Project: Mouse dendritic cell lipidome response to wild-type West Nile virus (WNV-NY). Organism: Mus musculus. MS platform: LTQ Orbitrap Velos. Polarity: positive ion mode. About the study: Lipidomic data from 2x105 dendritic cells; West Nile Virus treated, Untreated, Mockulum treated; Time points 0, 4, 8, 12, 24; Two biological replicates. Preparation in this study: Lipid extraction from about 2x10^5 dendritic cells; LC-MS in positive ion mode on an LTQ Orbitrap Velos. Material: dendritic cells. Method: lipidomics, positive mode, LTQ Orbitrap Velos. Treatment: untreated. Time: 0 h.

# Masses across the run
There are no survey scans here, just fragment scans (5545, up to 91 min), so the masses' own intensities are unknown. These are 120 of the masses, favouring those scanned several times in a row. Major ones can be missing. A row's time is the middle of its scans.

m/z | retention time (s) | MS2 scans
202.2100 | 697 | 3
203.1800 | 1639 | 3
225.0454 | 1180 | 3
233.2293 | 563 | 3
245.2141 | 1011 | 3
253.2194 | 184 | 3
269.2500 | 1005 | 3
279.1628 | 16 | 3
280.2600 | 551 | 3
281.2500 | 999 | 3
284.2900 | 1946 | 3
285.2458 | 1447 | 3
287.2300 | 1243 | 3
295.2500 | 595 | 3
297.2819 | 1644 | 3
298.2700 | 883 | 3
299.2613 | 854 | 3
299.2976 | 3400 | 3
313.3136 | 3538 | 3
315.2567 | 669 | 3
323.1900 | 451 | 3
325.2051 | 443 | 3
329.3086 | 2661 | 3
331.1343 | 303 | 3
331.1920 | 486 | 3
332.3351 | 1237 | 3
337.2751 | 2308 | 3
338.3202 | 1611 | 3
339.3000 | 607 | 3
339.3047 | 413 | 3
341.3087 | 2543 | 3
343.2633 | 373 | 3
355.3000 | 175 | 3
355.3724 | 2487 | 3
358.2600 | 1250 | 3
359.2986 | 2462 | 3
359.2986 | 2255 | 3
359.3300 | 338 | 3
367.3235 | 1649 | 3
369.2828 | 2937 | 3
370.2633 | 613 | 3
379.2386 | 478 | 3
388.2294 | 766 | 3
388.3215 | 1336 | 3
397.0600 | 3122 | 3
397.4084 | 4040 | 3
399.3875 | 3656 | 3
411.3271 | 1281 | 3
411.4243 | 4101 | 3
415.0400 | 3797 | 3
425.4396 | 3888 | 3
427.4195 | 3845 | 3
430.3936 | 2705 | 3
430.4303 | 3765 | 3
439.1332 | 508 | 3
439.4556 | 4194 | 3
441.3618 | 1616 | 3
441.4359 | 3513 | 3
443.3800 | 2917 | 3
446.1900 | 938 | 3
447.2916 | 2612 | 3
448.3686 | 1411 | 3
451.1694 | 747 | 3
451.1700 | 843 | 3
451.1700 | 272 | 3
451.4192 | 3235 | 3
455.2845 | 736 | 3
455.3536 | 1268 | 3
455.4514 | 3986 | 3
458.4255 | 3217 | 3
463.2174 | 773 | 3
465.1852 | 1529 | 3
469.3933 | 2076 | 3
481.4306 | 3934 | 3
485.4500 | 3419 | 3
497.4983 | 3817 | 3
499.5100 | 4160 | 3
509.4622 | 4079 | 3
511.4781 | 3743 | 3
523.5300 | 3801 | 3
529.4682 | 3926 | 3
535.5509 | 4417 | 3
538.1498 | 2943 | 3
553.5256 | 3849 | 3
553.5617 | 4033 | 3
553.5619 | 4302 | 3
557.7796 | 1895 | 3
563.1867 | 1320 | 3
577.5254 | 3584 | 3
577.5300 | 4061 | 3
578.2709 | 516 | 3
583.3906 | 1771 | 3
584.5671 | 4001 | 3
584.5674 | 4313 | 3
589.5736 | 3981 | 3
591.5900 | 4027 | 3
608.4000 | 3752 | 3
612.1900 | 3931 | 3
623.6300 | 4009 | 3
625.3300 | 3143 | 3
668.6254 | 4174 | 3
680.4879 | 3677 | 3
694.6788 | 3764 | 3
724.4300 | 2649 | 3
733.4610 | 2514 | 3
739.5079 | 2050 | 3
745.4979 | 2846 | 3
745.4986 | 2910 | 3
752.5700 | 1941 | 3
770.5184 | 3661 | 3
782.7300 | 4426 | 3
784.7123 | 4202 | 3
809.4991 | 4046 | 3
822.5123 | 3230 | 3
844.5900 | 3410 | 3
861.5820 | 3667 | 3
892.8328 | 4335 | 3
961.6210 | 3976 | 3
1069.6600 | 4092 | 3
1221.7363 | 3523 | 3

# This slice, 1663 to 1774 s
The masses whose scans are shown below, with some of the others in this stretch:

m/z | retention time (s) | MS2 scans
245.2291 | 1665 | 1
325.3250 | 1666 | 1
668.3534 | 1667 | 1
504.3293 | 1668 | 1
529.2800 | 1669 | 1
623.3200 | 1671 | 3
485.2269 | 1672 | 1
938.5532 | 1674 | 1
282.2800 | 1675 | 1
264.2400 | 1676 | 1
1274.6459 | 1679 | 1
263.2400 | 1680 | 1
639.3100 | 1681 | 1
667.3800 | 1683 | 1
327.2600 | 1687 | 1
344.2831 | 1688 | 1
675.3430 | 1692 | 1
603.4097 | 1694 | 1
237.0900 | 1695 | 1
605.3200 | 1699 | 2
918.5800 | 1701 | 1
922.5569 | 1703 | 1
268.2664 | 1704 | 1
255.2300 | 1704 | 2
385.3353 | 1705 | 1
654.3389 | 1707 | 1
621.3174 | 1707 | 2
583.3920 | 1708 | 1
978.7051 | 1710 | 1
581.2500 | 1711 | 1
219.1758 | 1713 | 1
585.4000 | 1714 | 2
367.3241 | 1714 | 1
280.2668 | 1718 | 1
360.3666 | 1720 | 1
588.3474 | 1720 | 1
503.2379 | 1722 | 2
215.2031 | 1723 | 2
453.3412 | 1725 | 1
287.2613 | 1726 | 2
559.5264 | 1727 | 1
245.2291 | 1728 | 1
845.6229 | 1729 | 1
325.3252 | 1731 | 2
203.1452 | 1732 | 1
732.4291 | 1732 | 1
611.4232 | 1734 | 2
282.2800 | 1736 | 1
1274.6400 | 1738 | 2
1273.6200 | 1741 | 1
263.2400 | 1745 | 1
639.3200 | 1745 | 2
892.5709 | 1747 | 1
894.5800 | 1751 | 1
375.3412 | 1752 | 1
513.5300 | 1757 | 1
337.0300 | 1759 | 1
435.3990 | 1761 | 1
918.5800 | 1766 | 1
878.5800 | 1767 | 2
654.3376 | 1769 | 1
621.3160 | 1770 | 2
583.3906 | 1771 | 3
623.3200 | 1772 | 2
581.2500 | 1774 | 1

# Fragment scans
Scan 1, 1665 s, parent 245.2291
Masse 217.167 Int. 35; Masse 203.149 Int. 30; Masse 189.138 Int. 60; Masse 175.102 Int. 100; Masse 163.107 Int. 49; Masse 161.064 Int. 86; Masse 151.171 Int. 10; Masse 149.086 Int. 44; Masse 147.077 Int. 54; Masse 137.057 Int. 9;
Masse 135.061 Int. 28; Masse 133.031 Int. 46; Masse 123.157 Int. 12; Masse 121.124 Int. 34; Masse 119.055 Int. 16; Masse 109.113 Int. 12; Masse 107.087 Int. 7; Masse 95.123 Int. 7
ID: The ion is C18H29+. A better scan would help confirm this. Some main peaks are unassigned, so the spectrum may be mixed.

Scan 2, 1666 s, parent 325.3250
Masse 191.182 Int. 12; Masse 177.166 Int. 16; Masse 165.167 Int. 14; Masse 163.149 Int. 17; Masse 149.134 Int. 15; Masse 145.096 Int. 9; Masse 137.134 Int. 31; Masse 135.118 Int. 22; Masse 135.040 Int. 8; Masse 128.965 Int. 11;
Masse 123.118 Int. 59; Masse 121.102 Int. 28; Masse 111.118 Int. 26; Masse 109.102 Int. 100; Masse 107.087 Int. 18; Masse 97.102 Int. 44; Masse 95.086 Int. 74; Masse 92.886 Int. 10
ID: Tentative composition C20H41N2O+.
Peak formulas, by exact mass: 95.086 C7H11+ | 97.102 C7H13+ | 107.087 C8H11+ | 109.102 C8H13+ | 111.118 C8H15+ | 121.102 C9H13+ | 123.118 C9H15+ | 135.118 C10H15+ | 137.134 C10H17+ | 149.134 C11H17+ | 163.149 C12H19+ | 165.167 C12H21+ | 177.166 C13H21+

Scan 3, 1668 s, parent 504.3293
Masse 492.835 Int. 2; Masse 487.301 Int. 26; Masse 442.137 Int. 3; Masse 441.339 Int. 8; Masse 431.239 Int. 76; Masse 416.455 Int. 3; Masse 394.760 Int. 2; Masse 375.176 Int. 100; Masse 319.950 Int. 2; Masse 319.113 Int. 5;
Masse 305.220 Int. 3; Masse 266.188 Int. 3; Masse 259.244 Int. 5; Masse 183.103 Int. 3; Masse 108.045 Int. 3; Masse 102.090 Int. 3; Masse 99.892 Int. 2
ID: Tentative composition C29H47NO4P+.
Peak formulas, by exact mass: 259.244 C19H31+ | 319.113 C17H20O4P+ | 375.176 C21H28O4P+ | 431.239 C25H36O4P+ (loss of C4H11N) | 487.301 C29H44O4P+ (loss of NH3)
Ranked candidates for C29H43O4P [M+NH4]+: CC(C)(C)c1cc2c(c(C(C)(C)C)c1)OP(=O)(O)Oc1c(cc(C(C)(C)C)cc1C(C)(C)C)C2: 47% | other: 53%

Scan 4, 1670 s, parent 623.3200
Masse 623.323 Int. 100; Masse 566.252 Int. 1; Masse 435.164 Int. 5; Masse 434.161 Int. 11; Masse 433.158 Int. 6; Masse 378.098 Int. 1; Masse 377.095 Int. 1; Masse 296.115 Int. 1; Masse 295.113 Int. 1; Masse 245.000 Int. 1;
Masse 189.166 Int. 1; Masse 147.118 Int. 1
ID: Tentative composition C33H51O7P2+. What was isolated is the M+2 isotope of that ion.

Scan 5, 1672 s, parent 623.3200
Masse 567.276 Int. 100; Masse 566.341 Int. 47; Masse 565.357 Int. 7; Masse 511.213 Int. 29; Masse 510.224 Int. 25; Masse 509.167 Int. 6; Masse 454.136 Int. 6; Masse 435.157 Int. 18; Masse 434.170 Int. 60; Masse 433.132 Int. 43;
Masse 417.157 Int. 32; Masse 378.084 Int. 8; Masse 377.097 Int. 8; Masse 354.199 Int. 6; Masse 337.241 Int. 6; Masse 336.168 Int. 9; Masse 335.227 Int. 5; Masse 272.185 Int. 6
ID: Tentative composition C33H51O7P2+. What was isolated is the M+2 isotope of that ion.

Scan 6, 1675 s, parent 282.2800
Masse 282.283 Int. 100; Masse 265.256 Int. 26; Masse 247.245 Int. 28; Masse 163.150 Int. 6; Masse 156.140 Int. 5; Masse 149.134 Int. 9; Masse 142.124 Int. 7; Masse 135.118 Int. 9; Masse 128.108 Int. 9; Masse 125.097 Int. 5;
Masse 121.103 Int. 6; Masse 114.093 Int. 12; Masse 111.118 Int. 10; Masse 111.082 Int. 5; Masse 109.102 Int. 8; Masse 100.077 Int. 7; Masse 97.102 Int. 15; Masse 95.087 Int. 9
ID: Tentatively the lipid FA 18:1 amide (C18H35NO, [M+H]+).
Peak formulas, by exact mass: 95.087 C7H11+ | 97.102 C7H13+ | 100.077 C5H10NO+ | 109.102 C8H13+ | 111.082 C7H11O+ | 111.118 C8H15+ | 114.093 C6H12NO+ | 121.103 C9H13+ | 125.097 C8H13O+ | 128.108 C7H14NO+ | 135.118 C10H15+ | 142.124 C8H16NO+ | 149.134 C11H17+ | 156.140 C9H18NO+ | 247.245 C18H31+ (loss of H2O + NH3) | 265.256 C18H33O+ (loss of NH3) | 282.283 precursor

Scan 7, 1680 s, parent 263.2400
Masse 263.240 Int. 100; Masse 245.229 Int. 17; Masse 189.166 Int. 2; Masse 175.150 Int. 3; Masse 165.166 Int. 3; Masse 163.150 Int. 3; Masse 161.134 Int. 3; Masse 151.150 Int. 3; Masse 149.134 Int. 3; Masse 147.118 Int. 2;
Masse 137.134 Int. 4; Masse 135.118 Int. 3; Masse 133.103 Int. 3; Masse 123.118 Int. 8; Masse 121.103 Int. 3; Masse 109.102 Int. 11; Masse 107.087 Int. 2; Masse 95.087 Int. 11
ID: C18H31O+; most likely C18H32O2 as [M+H-H2O]+. No structure assigned. Class: Fatty Acyls.
Peak formulas, by exact mass: 95.087 C7H11+ | 107.087 C8H11+ | 109.102 C8H13+ | 121.103 C9H13+ | 123.118 C9H15+ | 133.103 C10H13+ | 135.118 C10H15+ | 137.134 C10H17+ | 147.118 C11H15+ | 149.134 C11H17+ | 151.150 C11H19+ | 161.134 C12H17+ | 163.150 C12H19+ | 165.166 C12H21+ (loss of C6H10O) | 175.150 C13H19+ (loss of C5H12O) | 189.166 C14H21+ (loss of C4H10O) | 245.229 C18H29+ (loss of H2O) | 263.240 precursor

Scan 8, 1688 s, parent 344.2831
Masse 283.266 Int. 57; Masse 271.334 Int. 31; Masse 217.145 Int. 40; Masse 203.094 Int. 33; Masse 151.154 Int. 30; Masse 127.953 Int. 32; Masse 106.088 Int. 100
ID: Tentative composition C19H38NO4+. A better scan would help confirm this.
Peak formulas, by exact mass: 106.088 C4H12NO2+ | 217.145 C11H21O4+ | 283.266 C18H35O2+ (loss of CH3NO2)

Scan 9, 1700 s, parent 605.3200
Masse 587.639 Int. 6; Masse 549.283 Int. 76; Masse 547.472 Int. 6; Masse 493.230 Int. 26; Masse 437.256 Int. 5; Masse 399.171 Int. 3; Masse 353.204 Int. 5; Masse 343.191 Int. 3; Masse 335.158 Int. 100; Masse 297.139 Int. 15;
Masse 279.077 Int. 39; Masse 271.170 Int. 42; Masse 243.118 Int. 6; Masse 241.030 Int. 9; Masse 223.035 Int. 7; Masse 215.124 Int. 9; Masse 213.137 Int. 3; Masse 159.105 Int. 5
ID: The ion is C33H51O6P2+. A better scan would help confirm this.

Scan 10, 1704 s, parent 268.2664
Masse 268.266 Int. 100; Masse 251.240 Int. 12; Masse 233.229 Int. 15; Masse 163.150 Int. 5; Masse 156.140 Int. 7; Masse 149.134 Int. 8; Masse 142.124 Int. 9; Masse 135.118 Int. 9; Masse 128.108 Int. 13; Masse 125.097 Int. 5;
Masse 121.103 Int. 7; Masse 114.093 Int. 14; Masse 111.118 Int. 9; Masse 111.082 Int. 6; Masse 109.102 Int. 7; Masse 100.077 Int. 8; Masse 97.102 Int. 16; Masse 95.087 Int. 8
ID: Probably FA 17:1 amide, C17H33NO, as [M+H]+.
Peak formulas, by exact mass: 95.087 C7H11+ | 97.102 C7H13+ | 100.077 C5H10NO+ | 109.102 C8H13+ | 111.082 C7H11O+ | 111.118 C8H15+ | 114.093 C6H12NO+ | 121.103 C9H13+ | 125.097 C8H13O+ | 128.108 C7H14NO+ | 135.118 C10H15+ | 142.124 C8H16NO+ | 156.140 C9H18NO+ | 233.229 C17H29+ (loss of H2O + NH3) | 251.240 C17H31O+ (loss of NH3) | 268.266 precursor

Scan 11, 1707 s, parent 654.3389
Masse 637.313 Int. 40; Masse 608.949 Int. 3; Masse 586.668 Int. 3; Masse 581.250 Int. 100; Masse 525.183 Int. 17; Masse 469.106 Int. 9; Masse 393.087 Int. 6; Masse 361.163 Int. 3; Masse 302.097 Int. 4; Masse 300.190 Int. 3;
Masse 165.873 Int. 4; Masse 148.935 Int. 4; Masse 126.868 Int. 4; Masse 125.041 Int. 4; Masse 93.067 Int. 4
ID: Tentative composition C33H54NO8P2+.
Peak formulas, by exact mass: 393.087 C15H23O8P2+ | 525.183 C25H35O8P2+ | 581.250 C29H43O8P2+ (loss of C4H11N) | 637.313 C33H51O8P2+ (loss of NH3)
Ranked candidates for C33H50O8P2 [M+NH4]+: CC(C)(C)c1ccc(OP2(=O)OCC3(CO2)COP(=O)(Oc2ccc(C(C)(C)C)cc2C(C)(C)C)OC3)c(C(C)(C)C)c1: 17% | other: 83%

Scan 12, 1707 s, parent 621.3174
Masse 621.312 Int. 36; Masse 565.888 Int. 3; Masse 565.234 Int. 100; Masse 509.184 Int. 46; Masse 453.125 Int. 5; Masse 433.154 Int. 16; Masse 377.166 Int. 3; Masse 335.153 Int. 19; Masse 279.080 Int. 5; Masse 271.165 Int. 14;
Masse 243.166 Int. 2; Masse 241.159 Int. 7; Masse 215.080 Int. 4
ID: The ion is C33H51O7P2+. A better scan would help confirm this.

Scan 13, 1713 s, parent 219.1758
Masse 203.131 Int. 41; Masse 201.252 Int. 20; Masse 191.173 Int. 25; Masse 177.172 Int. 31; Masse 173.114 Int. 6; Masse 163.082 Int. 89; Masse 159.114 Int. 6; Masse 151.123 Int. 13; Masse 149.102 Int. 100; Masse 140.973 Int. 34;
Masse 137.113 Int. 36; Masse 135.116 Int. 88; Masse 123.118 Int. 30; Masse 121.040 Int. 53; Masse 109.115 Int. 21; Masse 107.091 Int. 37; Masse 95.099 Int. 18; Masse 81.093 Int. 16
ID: Tentative composition C15H23O+. A better scan would help confirm this. Some main peaks are unassigned, so the spectrum may be mixed.

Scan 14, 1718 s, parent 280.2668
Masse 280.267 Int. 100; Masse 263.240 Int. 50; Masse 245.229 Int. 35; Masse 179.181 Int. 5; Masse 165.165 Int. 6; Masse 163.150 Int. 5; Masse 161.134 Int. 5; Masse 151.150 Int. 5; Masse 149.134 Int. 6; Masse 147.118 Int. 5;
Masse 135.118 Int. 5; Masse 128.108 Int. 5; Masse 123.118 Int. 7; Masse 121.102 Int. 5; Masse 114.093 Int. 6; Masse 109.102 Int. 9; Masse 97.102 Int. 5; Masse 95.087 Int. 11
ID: Tentatively the lipid FA 18:2 amide (C18H33NO, [M+H]+). A better scan would help confirm this.
Peak formulas, by exact mass: 95.087 C7H11+ | 97.102 C7H13+ | 109.102 C8H13+ | 114.093 C6H12NO+ | 121.102 C9H13+ | 123.118 C9H15+ | 128.108 C7H14NO+ | 135.118 C10H15+ | 147.118 C11H15+ | 149.134 C11H17+ | 151.150 C11H19+ | 163.150 C12H19+ | 165.165 C12H21+ | 179.181 C13H23+ | 245.229 C18H29+ (loss of H2O + NH3) | 263.240 C18H31O+ (loss of NH3) | 280.267 precursor

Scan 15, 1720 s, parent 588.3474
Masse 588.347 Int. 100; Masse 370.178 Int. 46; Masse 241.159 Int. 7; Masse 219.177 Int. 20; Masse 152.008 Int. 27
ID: Likely CC(C)(C)c1cc(Cn2c(=O)[nH]c(=O)n(Cc3cc(C(C)(C)C)c(O)c(C(C)(C)C)c3)c2=O)cc(C(C)(C)C)c1O (C33H47N3O5, [M+Na]+).
Peak formulas, by exact mass: 152.008 C3H3N3NaO3+ | 588.347 precursor
Ranked candidates for C33H47N3O5 [M+Na]+: CC(C)(C)c1cc(Cn2c(=O)[nH]c(=O)n(Cc3cc(C(C)(C)C)c(O)c(C(C)(C)C)c3)c2=O)cc(C(C)(C)C)c1O: 75% | other: 25%

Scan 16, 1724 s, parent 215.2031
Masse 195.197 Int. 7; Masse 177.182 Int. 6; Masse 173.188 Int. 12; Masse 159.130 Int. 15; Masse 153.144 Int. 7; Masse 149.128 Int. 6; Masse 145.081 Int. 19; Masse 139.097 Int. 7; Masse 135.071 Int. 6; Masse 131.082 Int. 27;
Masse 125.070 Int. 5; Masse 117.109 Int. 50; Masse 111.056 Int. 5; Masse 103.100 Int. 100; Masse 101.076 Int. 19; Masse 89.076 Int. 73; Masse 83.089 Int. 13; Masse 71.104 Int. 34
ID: The ion is C13H27O2+. A better scan would help confirm this. Some main peaks are unassigned, so the spectrum may be mixed.

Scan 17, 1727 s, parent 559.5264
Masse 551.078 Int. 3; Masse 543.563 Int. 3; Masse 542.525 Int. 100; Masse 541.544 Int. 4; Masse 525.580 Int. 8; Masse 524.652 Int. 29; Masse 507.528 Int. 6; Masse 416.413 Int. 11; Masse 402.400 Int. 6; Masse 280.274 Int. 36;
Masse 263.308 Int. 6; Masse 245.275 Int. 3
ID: Tentative composition C36H67N2O2+. A better scan would help confirm this.

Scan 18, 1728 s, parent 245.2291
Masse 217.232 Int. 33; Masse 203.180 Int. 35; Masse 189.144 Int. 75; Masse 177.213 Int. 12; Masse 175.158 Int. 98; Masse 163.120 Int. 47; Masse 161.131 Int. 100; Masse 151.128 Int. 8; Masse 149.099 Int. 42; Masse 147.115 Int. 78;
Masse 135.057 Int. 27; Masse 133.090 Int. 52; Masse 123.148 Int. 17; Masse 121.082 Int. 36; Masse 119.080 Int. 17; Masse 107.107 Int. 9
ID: Tentative composition C18H29+. A better scan would help confirm this. Some main peaks are unassigned, so the spectrum may be mixed.

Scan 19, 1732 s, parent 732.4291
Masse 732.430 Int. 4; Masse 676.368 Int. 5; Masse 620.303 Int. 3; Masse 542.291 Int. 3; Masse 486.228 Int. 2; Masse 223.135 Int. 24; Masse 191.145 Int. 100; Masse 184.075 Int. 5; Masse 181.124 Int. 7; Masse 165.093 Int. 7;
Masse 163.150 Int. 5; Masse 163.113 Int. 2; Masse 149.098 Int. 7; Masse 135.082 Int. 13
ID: C42H58N3O8+; most likely C42H57N3O8 as [M+H]+. No structure assigned.
Peak formulas, by exact mass: 135.082 C9H11O+ | 149.098 C10H13O+ | 163.150 C12H19+ | 165.093 C10H13O2+ | 181.124 C11H17O2+ | 191.145 C13H19O+ | 223.135 C13H19O3+ | 676.368 C38H50N3O8+ (loss of C4H8) | 732.430 precursor
Ranked candidates for C42H57N3O8 [M+H]+: Cc1cc(C(C)(C)C)c(O)c(C)c1Cn1c(=O)n(Cc2c(C)cc(C(C)(C)C)c(O)c2C)c(=O)n(Cc2c(C)c(O)c(C(C)(C)CO)c(O)c2C)c1=O (in silico): 16% | other: 84%

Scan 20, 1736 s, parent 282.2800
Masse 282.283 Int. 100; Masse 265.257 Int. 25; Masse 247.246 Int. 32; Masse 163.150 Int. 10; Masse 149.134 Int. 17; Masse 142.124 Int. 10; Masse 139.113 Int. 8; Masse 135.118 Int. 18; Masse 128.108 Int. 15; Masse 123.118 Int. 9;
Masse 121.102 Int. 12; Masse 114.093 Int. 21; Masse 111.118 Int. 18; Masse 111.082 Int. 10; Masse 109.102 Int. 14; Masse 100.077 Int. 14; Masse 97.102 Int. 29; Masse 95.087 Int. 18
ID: Tentatively the lipid FA 18:1 amide (C18H35NO, [M+H]+).
Peak formulas, by exact mass: 95.087 C7H11+ | 97.102 C7H13+ | 100.077 C5H10NO+ | 109.102 C8H13+ | 111.082 C7H11O+ | 111.118 C8H15+ | 114.093 C6H12NO+ | 121.102 C9H13+ | 123.118 C9H15+ | 128.108 C7H14NO+ | 135.118 C10H15+ | 139.113 C9H15O+ | 142.124 C8H16NO+ | 149.134 C11H17+ | 247.246 C18H31+ (loss of H2O + NH3) | 265.257 C18H33O+ (loss of NH3) | 282.283 precursor

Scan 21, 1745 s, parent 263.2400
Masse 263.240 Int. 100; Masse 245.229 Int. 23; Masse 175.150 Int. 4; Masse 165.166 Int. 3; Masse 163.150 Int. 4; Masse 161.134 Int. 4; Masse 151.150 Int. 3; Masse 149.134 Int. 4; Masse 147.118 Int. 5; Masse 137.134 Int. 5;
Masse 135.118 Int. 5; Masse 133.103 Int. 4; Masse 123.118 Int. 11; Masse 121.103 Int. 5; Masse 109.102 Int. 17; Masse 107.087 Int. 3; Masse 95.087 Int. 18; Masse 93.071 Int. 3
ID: C18H31O+; most likely C18H32O2 as [M+H-H2O]+. No structure assigned. Class: Fatty Acyls.
Peak formulas, by exact mass: 93.071 C7H9+ | 95.087 C7H11+ | 107.087 C8H11+ | 109.102 C8H13+ | 121.103 C9H13+ | 123.118 C9H15+ | 133.103 C10H13+ | 135.118 C10H15+ | 137.134 C10H17+ | 147.118 C11H15+ | 149.134 C11H17+ | 151.150 C11H19+ | 161.134 C12H17+ | 163.150 C12H19+ | 165.166 C12H21+ (loss of C6H10O) | 175.150 C13H19+ (loss of C5H12O) | 245.229 C18H29+ (loss of H2O) | 263.240 precursor

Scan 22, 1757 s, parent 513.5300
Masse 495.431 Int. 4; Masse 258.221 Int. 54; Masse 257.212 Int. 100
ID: Tentative composition C32H67N2O2+. What was isolated is the M+2 isotope of that ion.

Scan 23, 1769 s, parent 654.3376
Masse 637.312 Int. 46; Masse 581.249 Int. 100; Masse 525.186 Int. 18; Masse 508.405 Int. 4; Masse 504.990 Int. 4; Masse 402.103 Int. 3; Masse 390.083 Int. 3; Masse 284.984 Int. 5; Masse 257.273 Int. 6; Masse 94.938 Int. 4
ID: Tentative composition C33H54NO8P2+.
Peak formulas, by exact mass: 525.186 C25H35O8P2+ | 581.249 C29H43O8P2+ (loss of C4H11N) | 637.312 C33H51O8P2+ (loss of NH3)
Ranked candidates for C33H50O8P2 [M+NH4]+: CC(C)(C)c1ccc(OP2(=O)OCC3(CO2)COP(=O)(Oc2ccc(C(C)(C)C)cc2C(C)(C)C)OC3)c(C(C)(C)C)c1: 43% | other: 57%

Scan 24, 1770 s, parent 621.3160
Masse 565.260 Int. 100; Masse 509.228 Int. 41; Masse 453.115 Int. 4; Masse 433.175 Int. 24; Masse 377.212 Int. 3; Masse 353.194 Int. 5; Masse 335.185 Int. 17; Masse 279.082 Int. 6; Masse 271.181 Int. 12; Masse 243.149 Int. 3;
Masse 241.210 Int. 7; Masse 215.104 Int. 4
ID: C33H51O7P2+; most likely C33H50O7P2 as [M+H]+. No structure assigned. Class: Benzene and substituted derivatives. A better scan would help confirm this.
Peak formulas, by exact mass: 353.194 C19H30O4P+ | 433.175 C23H31O4P2+ | 509.228 C26H39O6P2+ | 565.260 C29H43O7P2+ (loss of C4H8)
Ranked candidates for C33H50O7P2 [M+H]+: CC(C)(C)c1ccc(OP2OCC3(CO2)COP(=O)(Oc2ccc(C(C)(C)C)cc2C(C)(C)C)OC3)c(C(C)(C)C)c1: 29% | CC(C)(C)c1ccc(OP2(=O)OCC3(CO2)COP(=O)(c2ccc(C(C)(C)C)cc2C(C)(C)C)OC3)c(C(C)(C)C)c1 (in silico): 3% | other: 68%

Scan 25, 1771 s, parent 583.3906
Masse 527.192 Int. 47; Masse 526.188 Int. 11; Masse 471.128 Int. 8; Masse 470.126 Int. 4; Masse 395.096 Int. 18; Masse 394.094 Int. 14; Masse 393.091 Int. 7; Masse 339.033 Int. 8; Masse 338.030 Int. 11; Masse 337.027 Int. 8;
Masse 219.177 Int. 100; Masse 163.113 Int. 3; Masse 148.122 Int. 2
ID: Tentative composition C33H51N4O5+. This ion alone may not settle the call.

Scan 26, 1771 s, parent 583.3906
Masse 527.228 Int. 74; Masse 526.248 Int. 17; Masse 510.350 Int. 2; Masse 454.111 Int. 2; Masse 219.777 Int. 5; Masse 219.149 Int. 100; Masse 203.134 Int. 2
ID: Tentative composition C33H51N4O5+. This ion alone may not settle the call.
Peak formulas, by exact mass: 219.149 C8H19N4O3+

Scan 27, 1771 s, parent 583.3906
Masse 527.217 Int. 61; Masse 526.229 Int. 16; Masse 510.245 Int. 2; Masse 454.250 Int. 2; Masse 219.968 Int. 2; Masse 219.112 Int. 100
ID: Tentative composition C33H51N4O5+. This ion alone may not settle the call.
Peak formulas, by exact mass: 219.112 C7H15N4O4+

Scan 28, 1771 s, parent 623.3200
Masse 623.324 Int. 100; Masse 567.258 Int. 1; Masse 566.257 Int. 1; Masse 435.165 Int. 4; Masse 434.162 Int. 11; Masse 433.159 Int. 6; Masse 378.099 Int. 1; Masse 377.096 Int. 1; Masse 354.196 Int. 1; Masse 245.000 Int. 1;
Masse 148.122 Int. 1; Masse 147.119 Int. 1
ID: C33H51O7P2+; most likely C33H50O7P2 as [M+H]+. No structure assigned. What was isolated is the M+2 isotope of that ion.

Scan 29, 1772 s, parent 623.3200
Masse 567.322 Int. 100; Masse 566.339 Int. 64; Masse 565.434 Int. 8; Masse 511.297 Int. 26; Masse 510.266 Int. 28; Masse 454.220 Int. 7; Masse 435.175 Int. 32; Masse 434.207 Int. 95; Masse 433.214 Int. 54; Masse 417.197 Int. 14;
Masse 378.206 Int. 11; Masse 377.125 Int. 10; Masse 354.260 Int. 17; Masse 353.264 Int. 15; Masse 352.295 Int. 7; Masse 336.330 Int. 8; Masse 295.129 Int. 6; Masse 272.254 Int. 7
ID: C33H51O7P2+; most likely C33H50O7P2 as [M+H]+. No structure assigned. What was isolated is the M+2 isotope of that ion.

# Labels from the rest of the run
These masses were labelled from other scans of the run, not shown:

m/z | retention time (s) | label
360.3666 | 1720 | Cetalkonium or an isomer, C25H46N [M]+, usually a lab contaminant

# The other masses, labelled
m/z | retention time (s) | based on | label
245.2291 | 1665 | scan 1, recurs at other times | probably C18H29+ (the spectrum may be mixed) (perhaps background, or a peak's tail)
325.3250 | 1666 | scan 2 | tentatively C20H41N2O+
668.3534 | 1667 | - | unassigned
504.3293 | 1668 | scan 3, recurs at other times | tentatively C29H47NO4P+ (perhaps background, or a peak's tail)
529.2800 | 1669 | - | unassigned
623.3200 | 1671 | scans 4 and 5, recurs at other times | perhaps an isotope peak of C33H51O7P2+ (perhaps background, or a peak's tail)
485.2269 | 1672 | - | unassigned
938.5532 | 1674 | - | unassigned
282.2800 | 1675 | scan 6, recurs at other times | tentatively FA 18:1 amide, C18H35NO [M+H]+, usually a lab contaminant (perhaps background, or a peak's tail)
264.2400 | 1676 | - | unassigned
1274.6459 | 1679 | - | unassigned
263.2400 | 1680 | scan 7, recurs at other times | probably C18H32O2 [M+H-H2O]+ (perhaps background, or a peak's tail)
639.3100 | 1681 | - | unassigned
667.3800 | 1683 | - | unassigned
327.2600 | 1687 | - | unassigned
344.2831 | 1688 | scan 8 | tentatively C19H38NO4+
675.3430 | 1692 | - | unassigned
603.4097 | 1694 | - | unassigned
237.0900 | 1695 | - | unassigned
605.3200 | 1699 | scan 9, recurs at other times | probably C33H51O6P2+ (perhaps background, or a peak's tail)
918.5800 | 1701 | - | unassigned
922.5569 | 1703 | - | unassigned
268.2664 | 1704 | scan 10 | likely FA 17:1 amide, C17H33NO [M+H]+, usually a lab contaminant
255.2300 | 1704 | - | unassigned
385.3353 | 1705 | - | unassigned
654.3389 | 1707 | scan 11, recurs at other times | tentatively C33H54NO8P2+ (perhaps background, or a peak's tail)
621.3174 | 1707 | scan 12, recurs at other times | probably C33H51O7P2+ (perhaps background, or a peak's tail)
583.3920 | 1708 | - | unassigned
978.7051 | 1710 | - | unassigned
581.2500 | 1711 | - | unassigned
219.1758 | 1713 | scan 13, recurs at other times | tentatively C15H23O+ (the spectrum may be mixed) (perhaps background, or a peak's tail)
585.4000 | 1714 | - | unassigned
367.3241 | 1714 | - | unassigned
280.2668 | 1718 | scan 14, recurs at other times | tentatively FA 18:2 amide, C18H33NO [M+H]+ (perhaps background, or a peak's tail)
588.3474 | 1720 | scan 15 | likely CC(C)(C)c1cc(Cn2c(=O)[nH]c(=O)n(Cc3cc(C(C)(C)C)c(O)c(C(C)(C)C)c3)c2=O)cc(C(C)(C)C)c1O, C33H47N3O5 [M+Na]+, usually a lab contaminant
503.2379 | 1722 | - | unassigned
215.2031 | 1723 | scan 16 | probably C13H27O2+ (the spectrum may be mixed)
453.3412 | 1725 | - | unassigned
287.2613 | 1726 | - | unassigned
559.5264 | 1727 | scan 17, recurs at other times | tentatively C36H67N2O2+ (perhaps background, or a peak's tail)
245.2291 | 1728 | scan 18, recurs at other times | tentatively C18H29+ (the spectrum may be mixed) (perhaps background, or a peak's tail)
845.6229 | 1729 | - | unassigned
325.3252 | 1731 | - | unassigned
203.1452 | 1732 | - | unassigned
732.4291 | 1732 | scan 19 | probably C42H57N3O8 [M+H]+
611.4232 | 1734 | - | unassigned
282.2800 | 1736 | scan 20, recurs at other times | tentatively FA 18:1 amide, C18H35NO [M+H]+, usually a lab contaminant (perhaps background, or a peak's tail)
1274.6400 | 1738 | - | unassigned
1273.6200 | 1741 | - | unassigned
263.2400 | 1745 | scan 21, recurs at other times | probably C18H32O2 [M+H-H2O]+ (perhaps background, or a peak's tail)
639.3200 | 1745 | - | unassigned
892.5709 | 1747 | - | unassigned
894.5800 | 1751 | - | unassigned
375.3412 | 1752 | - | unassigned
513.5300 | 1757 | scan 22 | perhaps an isotope peak of C32H67N2O2+
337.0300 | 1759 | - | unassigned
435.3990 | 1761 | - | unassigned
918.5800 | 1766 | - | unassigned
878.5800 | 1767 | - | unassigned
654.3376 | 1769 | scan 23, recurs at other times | tentatively C33H54NO8P2+ (perhaps background, or a peak's tail)
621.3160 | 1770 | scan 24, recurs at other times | probably C33H50O7P2 [M+H]+ (perhaps background, or a peak's tail)
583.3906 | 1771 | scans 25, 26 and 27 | tentatively C33H51N4O5+
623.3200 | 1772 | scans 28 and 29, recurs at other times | perhaps an isotope peak of C33H51O7P2+ (perhaps background, or a peak's tail)
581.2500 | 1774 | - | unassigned